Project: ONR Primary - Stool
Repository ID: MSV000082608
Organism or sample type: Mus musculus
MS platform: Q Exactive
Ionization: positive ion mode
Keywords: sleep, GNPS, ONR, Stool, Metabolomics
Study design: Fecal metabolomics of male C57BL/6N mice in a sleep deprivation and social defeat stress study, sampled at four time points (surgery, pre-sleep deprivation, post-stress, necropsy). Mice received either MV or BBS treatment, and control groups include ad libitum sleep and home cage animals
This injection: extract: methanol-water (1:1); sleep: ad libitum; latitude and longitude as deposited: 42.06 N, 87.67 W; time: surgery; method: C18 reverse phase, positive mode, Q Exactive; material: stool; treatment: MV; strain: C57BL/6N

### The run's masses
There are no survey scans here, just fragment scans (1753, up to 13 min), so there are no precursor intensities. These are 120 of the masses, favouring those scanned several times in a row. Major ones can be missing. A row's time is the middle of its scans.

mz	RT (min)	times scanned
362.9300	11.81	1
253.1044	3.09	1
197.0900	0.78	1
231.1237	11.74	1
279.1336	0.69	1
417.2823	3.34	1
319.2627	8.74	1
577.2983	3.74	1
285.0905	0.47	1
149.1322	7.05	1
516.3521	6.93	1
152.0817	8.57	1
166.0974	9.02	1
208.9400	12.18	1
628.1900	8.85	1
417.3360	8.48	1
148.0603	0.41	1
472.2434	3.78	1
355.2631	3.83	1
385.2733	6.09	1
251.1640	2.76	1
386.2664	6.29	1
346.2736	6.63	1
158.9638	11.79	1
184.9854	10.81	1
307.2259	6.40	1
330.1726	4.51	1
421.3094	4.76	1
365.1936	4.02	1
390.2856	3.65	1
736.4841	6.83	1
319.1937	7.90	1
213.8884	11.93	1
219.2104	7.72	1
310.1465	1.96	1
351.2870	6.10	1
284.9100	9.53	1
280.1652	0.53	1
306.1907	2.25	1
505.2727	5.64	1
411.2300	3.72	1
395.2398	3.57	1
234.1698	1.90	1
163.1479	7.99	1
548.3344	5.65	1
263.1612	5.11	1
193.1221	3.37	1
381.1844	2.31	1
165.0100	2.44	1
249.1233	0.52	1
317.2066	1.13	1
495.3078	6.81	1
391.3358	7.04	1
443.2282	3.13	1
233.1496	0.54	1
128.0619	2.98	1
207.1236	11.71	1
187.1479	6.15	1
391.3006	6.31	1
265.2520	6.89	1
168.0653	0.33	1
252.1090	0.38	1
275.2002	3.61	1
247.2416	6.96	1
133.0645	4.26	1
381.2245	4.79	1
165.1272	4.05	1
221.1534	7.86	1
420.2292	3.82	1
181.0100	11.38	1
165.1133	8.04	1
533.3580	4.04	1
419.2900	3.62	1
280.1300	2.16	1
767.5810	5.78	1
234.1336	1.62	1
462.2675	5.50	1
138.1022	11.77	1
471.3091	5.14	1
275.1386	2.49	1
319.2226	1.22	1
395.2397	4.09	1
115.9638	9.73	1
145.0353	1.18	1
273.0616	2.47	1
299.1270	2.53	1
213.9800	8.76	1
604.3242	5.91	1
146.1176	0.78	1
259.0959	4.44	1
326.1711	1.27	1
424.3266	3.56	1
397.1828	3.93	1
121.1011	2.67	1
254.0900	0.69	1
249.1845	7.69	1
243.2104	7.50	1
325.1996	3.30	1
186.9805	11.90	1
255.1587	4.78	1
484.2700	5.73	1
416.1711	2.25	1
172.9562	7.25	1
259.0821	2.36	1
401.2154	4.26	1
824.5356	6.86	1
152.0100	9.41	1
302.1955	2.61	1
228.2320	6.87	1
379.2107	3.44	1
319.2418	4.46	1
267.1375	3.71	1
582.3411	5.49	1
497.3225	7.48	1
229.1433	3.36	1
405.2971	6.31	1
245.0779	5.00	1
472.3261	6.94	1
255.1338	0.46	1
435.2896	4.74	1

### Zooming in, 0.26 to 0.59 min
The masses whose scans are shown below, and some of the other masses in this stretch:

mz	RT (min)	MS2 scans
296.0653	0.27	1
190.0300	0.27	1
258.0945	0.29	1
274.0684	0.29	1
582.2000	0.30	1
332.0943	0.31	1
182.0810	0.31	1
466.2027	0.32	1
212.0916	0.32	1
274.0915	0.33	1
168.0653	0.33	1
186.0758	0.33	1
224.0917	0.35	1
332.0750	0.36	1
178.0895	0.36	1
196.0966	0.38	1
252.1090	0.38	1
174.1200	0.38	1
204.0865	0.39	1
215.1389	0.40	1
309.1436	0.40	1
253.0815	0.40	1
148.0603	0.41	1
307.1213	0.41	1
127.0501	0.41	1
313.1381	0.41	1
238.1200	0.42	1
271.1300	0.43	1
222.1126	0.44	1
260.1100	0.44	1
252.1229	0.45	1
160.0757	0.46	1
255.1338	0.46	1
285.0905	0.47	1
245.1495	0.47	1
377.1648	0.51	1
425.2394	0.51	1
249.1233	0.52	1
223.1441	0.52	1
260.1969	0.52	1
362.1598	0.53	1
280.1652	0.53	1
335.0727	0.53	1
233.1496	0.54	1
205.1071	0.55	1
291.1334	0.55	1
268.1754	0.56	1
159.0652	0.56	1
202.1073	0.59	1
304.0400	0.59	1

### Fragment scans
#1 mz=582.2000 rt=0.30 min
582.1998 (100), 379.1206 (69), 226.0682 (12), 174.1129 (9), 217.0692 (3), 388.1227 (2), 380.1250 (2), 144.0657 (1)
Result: Fragments: 379.1206 C13H24NaO11+, 226.0682 C8H13NNaO5+. Ion C21H37NNaO16+, likely [M+Na]+ of C21H37NO16; structure open.

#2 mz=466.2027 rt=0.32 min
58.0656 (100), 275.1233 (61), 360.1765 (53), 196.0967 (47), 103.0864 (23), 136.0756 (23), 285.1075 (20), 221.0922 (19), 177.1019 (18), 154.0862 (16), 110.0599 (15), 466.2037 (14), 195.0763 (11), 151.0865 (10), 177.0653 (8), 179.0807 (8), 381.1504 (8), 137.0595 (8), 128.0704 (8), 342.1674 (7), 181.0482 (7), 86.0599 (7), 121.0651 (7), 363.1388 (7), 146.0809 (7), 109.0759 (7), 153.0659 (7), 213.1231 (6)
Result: Candidate ion formulas, none certain: C18H32N3O11+, score 0.62. If right, neutral C18H31N3O11, [M+H]+. Assuming C18H32N3O11+: peaks explained: 360.1765 C15H26N3O7+, 275.1233 C11H19N2O6+, 196.0967 C10H14NO3+, 136.0756 C8H10NO+, 103.0864 C4H11N2O+, 58.0656 C3H8N+.

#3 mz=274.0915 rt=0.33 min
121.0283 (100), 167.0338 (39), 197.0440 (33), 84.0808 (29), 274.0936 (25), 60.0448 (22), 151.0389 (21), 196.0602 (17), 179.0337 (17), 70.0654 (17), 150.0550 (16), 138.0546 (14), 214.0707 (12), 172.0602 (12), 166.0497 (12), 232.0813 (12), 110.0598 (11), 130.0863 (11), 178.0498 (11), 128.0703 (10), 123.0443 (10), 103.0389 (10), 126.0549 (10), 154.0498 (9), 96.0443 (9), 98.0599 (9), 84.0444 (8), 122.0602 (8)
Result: Fragments: 197.0440 C9H9O5+, 167.0338 C8H7O4+, 151.0389 C8H7O3+, 121.0283 C7H5O2+, 84.0808 C5H10N+, 60.0448 C2H6NO+. The ion is C11H16NO7+. Class: Organooxygen compounds.

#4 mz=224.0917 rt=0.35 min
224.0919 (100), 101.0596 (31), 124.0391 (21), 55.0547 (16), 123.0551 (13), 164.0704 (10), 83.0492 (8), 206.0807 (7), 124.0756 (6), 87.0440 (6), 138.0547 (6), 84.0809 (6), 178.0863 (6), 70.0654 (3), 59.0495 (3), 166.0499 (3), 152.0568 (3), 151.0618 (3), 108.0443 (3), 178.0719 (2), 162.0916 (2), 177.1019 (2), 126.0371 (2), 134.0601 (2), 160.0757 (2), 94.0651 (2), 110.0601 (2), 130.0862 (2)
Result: Assigned ions: 124.0391 C6H6NO2+, 101.0596 C5H9O2+, 55.0547 C4H7+. The ion is C11H14NO4+.

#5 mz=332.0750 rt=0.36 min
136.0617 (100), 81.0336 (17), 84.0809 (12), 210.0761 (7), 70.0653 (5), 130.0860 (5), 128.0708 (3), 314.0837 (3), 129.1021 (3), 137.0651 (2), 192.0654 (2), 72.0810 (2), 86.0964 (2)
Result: [M+H]+ of C10H14N5O6P; probably Deoxyadenosine monophosphate, Nc1ncnc2c1ncn2C1CC(O)C(COP(=O)(O)O)O1 or a near isomer.
Structure candidates for C10H14N5O6P [M+H]+, most likely first: Deoxyadenosine monophosphate, Nc1ncnc2c1ncn2C1CC(O)C(COP(=O)(O)O)O1 (37%); Nc1ncnc2c1ncn2C1CC(OP(=O)(O)O)C(CO)O1 (9%); oxetanocin A 4-(dihydrogen phosphate), Nc1ncnc2c1ncn2C1OC(COP(=O)(O)O)C1CO (4%); something else (50%)

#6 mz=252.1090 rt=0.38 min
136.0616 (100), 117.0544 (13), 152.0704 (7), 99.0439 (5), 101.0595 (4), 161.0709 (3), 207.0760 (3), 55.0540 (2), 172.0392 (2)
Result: Fragment formulas: 136.0616 C5H6N5+, 117.0544 C5H9O3+, 99.0439 C5H7O2+. [M+H]+, C10H13N5O3, Nc1ncnc2c1ncn2C1CC(O)C(CO)O1, Deoxyadenosine [level 2]. Class: Nucleosides, nucleotides, and analogues > Purine nucleosides.

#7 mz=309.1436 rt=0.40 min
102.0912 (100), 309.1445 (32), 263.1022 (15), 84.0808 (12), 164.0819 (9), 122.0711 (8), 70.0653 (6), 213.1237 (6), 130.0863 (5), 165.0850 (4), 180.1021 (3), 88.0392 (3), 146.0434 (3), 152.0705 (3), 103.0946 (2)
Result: Best ion formula, uncertain: C15H21N2O5+. Another ion of the same compound would help confirm this.

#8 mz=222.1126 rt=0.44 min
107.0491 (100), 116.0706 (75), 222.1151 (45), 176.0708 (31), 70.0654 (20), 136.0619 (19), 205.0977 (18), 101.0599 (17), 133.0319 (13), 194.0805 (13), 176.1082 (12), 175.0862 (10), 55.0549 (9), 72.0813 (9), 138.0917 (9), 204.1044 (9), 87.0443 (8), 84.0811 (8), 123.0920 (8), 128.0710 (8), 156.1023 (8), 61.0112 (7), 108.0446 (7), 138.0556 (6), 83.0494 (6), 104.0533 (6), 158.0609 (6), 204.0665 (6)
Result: Peaks explained: 176.0708 C10H10NO2+, 116.0706 C5H10NO2+, 107.0491 C7H7O+. Ion C12H16NO3+, likely [M+H]+ of C12H15NO3; structure open.

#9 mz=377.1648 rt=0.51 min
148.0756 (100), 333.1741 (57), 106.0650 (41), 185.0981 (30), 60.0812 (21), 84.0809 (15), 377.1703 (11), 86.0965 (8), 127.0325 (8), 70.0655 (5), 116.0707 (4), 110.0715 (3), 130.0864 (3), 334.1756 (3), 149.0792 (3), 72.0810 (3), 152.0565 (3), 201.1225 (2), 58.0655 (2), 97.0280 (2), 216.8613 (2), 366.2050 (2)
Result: Fragments with one fitting formula: 106.0650 C7H8N+, 86.0965 C5H12N+, 84.0809 C5H10N+, 60.0812 C3H10N+.

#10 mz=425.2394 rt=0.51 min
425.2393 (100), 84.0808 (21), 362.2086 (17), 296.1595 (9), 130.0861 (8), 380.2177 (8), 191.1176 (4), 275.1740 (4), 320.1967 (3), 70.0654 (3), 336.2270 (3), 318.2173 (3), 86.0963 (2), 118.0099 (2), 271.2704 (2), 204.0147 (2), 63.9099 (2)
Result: Assigned ions: 362.2086 C19H28N3O4+, 84.0808 C5H10N+. Ion C20H33N4O6+, likely [M+H]+ of C20H32N4O6; structure open. Class: Carboxylic acids and derivatives.

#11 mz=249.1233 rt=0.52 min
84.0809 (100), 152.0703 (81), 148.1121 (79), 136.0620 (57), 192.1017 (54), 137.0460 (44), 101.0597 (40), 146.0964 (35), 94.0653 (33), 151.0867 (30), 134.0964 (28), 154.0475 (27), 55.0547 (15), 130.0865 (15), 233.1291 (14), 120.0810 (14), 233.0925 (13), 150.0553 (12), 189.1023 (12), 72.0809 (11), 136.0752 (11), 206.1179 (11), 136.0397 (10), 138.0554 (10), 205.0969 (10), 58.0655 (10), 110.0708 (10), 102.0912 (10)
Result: Best ion formula, uncertain: C13H17N2O3+. Another ion of the same compound would help confirm this.

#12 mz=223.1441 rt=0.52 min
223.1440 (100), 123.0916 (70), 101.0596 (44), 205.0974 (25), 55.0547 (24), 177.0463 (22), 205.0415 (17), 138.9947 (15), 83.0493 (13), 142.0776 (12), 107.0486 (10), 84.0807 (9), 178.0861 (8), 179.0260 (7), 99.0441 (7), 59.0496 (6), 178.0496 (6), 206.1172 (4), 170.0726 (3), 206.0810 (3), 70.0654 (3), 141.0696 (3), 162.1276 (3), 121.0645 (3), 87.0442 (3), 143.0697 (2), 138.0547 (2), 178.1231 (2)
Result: Fragments: 123.0916 C7H11N2+, 101.0596 C5H9O2+. Best ion formula, uncertain: C12H19N2O2+.

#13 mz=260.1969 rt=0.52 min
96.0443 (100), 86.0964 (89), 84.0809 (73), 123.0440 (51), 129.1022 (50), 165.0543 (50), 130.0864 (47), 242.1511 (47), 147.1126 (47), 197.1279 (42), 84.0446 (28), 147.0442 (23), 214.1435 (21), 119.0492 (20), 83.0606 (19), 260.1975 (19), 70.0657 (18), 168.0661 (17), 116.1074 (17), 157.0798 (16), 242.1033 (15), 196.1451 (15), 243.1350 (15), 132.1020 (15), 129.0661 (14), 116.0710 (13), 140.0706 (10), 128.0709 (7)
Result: Fragment formulas: 96.0443 C5H6NO+, 86.0964 C5H12N+. Tentatively isoleucyl-lysine, CCC(C)C(N)C(=O)NC(CCCCN)C(=O)O or a related isomer (C12H25N3O3, [M+H]+).
Structure candidates for C12H25N3O3 [M+H]+, most likely first: isoleucyl-lysine, CCC(C)C(N)C(=O)NC(CCCCN)C(=O)O (20%); leucyllysine, CC(C)CC(N)C(=O)NC(CCCCN)C(=O)O (4%); something else (76%)

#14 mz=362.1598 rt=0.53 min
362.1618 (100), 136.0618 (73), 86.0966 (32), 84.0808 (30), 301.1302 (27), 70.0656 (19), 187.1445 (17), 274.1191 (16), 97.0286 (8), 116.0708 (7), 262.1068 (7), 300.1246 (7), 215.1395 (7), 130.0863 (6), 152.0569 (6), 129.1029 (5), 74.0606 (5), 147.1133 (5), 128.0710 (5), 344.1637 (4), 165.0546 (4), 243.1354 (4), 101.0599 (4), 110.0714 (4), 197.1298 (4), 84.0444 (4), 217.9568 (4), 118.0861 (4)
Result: Fragments with one fitting formula: 136.0618 C5H6N5+, 97.0286 C5H5O2+, 86.0966 C5H12N+, 84.0808 C5H10N+, 70.0656 C4H8N+.

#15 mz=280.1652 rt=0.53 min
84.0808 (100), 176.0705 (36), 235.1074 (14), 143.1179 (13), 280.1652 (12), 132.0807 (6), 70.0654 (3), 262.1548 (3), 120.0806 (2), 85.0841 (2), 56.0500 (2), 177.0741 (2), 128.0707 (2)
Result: Assigned product ions: 176.0705 C10H10NO2+, 84.0808 C5H10N+. The ion is C14H22N3O3+.

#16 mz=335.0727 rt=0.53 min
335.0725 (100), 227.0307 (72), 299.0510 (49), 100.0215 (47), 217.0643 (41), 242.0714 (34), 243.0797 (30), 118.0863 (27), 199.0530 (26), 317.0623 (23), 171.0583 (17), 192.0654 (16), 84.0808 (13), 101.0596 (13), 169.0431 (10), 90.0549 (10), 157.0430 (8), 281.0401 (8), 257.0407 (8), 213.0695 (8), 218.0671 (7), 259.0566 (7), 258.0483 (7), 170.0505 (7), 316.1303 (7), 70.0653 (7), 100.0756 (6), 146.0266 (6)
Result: Best ion formula, uncertain: C12H19N2O5S2+.

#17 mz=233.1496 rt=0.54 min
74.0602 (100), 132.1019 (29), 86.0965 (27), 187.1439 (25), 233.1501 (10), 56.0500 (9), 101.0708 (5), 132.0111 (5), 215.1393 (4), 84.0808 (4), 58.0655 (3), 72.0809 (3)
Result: Fragments: 132.1019 C6H14NO2+, 86.0965 C5H12N+, 74.0602 C3H8NO+. Ion C10H21N2O4+, likely [M+H]+ of C10H20N2O4; structure open. Class: Carboxylic acids and derivatives.

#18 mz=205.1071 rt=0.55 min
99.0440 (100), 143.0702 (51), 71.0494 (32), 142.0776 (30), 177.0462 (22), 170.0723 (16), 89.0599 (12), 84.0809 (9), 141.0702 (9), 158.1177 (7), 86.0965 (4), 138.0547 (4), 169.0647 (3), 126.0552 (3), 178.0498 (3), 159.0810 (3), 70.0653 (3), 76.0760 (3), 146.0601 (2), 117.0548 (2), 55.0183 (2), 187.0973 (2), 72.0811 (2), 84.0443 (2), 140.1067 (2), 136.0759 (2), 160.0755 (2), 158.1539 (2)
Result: Fragments: 143.0702 C7H11O3+, 99.0440 C5H7O2+. [M+H]+ of C9H16O5; best candidate, uncertain: 2-(2-hydroxyethoxy)ethyl 4-oxopentanoate, CC(=O)CCC(=O)OCCOCCO.
Structure candidates for C9H16O5 [M+H]+, most likely first: 2-(2-hydroxyethoxy)ethyl 4-oxopentanoate, CC(=O)CCC(=O)OCCOCCO (55%); 2-hydroxyethyl 3-(2-hydroxyethoxy)-2-methylbut-2-enoate, CC(OCCO)=C(C)C(=O)OCCO (3%); something else (42%)

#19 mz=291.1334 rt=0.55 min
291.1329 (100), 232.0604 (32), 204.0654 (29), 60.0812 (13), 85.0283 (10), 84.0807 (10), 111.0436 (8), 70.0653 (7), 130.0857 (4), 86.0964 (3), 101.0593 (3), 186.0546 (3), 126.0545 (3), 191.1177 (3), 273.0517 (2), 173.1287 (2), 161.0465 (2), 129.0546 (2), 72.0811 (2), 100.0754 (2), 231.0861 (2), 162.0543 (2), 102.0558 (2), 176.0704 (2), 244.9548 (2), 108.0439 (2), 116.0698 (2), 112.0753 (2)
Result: Peaks explained: 232.0604 C12H10NO4+, 204.0654 C11H10NO3+, 85.0283 C4H5O2+, 60.0812 C3H10N+. Best ion formula, uncertain: C15H19N2O4+.
Structure candidates, most likely first: C[N+](C)(C)CC(=O)Oc1ccc2[nH]cc(CC(=O)O)c2c1 as [M]+ (in silico) (15%); 2-(butanoylamino)-3-(5-hydroxy-1H-indol-3-yl)propanoic acid, CCCC(=O)NC(Cc1c[nH]c2ccc(O)cc12)C(=O)O as [M+H]+ (5%); something else (80%)

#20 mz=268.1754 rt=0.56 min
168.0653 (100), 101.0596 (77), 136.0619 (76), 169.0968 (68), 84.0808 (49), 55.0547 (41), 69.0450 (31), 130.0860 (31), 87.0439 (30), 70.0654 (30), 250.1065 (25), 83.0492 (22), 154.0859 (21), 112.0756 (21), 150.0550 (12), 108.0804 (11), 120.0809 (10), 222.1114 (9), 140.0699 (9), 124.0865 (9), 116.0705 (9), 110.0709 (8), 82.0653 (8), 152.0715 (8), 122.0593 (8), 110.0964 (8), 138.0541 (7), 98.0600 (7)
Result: Best ion formula, uncertain: C11H26NO6+. Another ion of the same compound would help confirm this.

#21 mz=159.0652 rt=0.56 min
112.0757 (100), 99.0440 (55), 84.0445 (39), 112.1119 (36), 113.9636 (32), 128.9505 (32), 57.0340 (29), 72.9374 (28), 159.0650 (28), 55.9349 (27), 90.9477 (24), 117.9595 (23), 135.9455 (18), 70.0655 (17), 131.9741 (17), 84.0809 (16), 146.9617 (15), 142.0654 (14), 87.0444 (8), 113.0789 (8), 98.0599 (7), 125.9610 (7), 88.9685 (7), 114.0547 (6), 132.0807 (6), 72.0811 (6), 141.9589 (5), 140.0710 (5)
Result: Precursor loses C2H4O2 to 99.0440. Fragments with one fitting formula: 99.0440 C5H7O2+, 98.0599 C5H8NO+, 87.0444 C4H7O2+, 84.0445 C4H6NO+, 57.0340 C3H5O+.

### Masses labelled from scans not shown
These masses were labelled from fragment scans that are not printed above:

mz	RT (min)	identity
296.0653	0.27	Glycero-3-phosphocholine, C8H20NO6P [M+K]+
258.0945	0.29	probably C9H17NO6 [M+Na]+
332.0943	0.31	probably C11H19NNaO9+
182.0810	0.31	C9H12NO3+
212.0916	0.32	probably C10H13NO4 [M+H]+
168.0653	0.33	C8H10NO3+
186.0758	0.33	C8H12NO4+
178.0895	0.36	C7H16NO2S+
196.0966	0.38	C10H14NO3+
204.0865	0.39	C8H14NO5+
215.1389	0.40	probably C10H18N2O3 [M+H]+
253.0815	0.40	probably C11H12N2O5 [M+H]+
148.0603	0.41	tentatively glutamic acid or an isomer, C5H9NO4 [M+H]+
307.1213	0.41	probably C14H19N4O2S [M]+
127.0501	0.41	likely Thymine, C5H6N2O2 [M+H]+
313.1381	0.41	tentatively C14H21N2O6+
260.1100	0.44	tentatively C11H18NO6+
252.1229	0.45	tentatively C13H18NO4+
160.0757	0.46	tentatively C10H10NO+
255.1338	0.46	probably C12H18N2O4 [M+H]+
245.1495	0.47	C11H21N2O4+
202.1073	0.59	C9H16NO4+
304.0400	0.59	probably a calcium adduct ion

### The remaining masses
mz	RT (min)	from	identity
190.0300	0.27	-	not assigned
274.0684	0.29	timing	probably [M+K]+ of the molecule that gives 258.0945 (C9H17NO6)
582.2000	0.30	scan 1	probably C21H37NO16 [M+Na]+
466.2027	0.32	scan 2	not assigned
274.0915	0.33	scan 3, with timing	C11H16NO7+, though it may just be [M+Na]+ of the molecule that gives 252.1090 (putatively Deoxyadenosine)
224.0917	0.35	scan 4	C11H14NO4+
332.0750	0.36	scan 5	likely Deoxyadenosine monophosphate or an isomer, C10H14N5O6P [M+H]+
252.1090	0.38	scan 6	putatively Deoxyadenosine, C10H13N5O3 [M+H]+
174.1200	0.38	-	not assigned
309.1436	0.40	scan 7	tentatively C15H21N2O5+
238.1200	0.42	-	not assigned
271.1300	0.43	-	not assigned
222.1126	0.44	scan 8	probably C12H15NO3 [M+H]+
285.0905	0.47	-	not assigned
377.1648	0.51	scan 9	not assigned
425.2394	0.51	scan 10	probably C20H32N4O6 [M+H]+
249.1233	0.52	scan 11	tentatively C13H17N2O3+
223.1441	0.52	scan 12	tentatively C12H19N2O2+
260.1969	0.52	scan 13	tentatively isoleucyl-lysine or an isomer, C12H25N3O3 [M+H]+
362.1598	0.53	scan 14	not assigned
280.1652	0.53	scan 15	C14H22N3O3+
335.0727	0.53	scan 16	tentatively C12H19N2O5S2+
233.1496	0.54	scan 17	probably C10H20N2O4 [M+H]+
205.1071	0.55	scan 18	tentatively 2-(2-hydroxyethoxy)ethyl 4-oxopentanoate, C9H16O5 [M+H]+, usually a lab contaminant
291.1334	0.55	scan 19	tentatively C15H19N2O4+
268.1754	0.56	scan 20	tentatively C11H26NO6+
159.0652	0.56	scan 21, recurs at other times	not assigned (perhaps background, or a peak's tail)

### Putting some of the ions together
- At 0.29 min, 2 masses probably come from one molecule, C9H17NO6: 258.0945 [M+Na]+ and 274.0684 [M+K]+.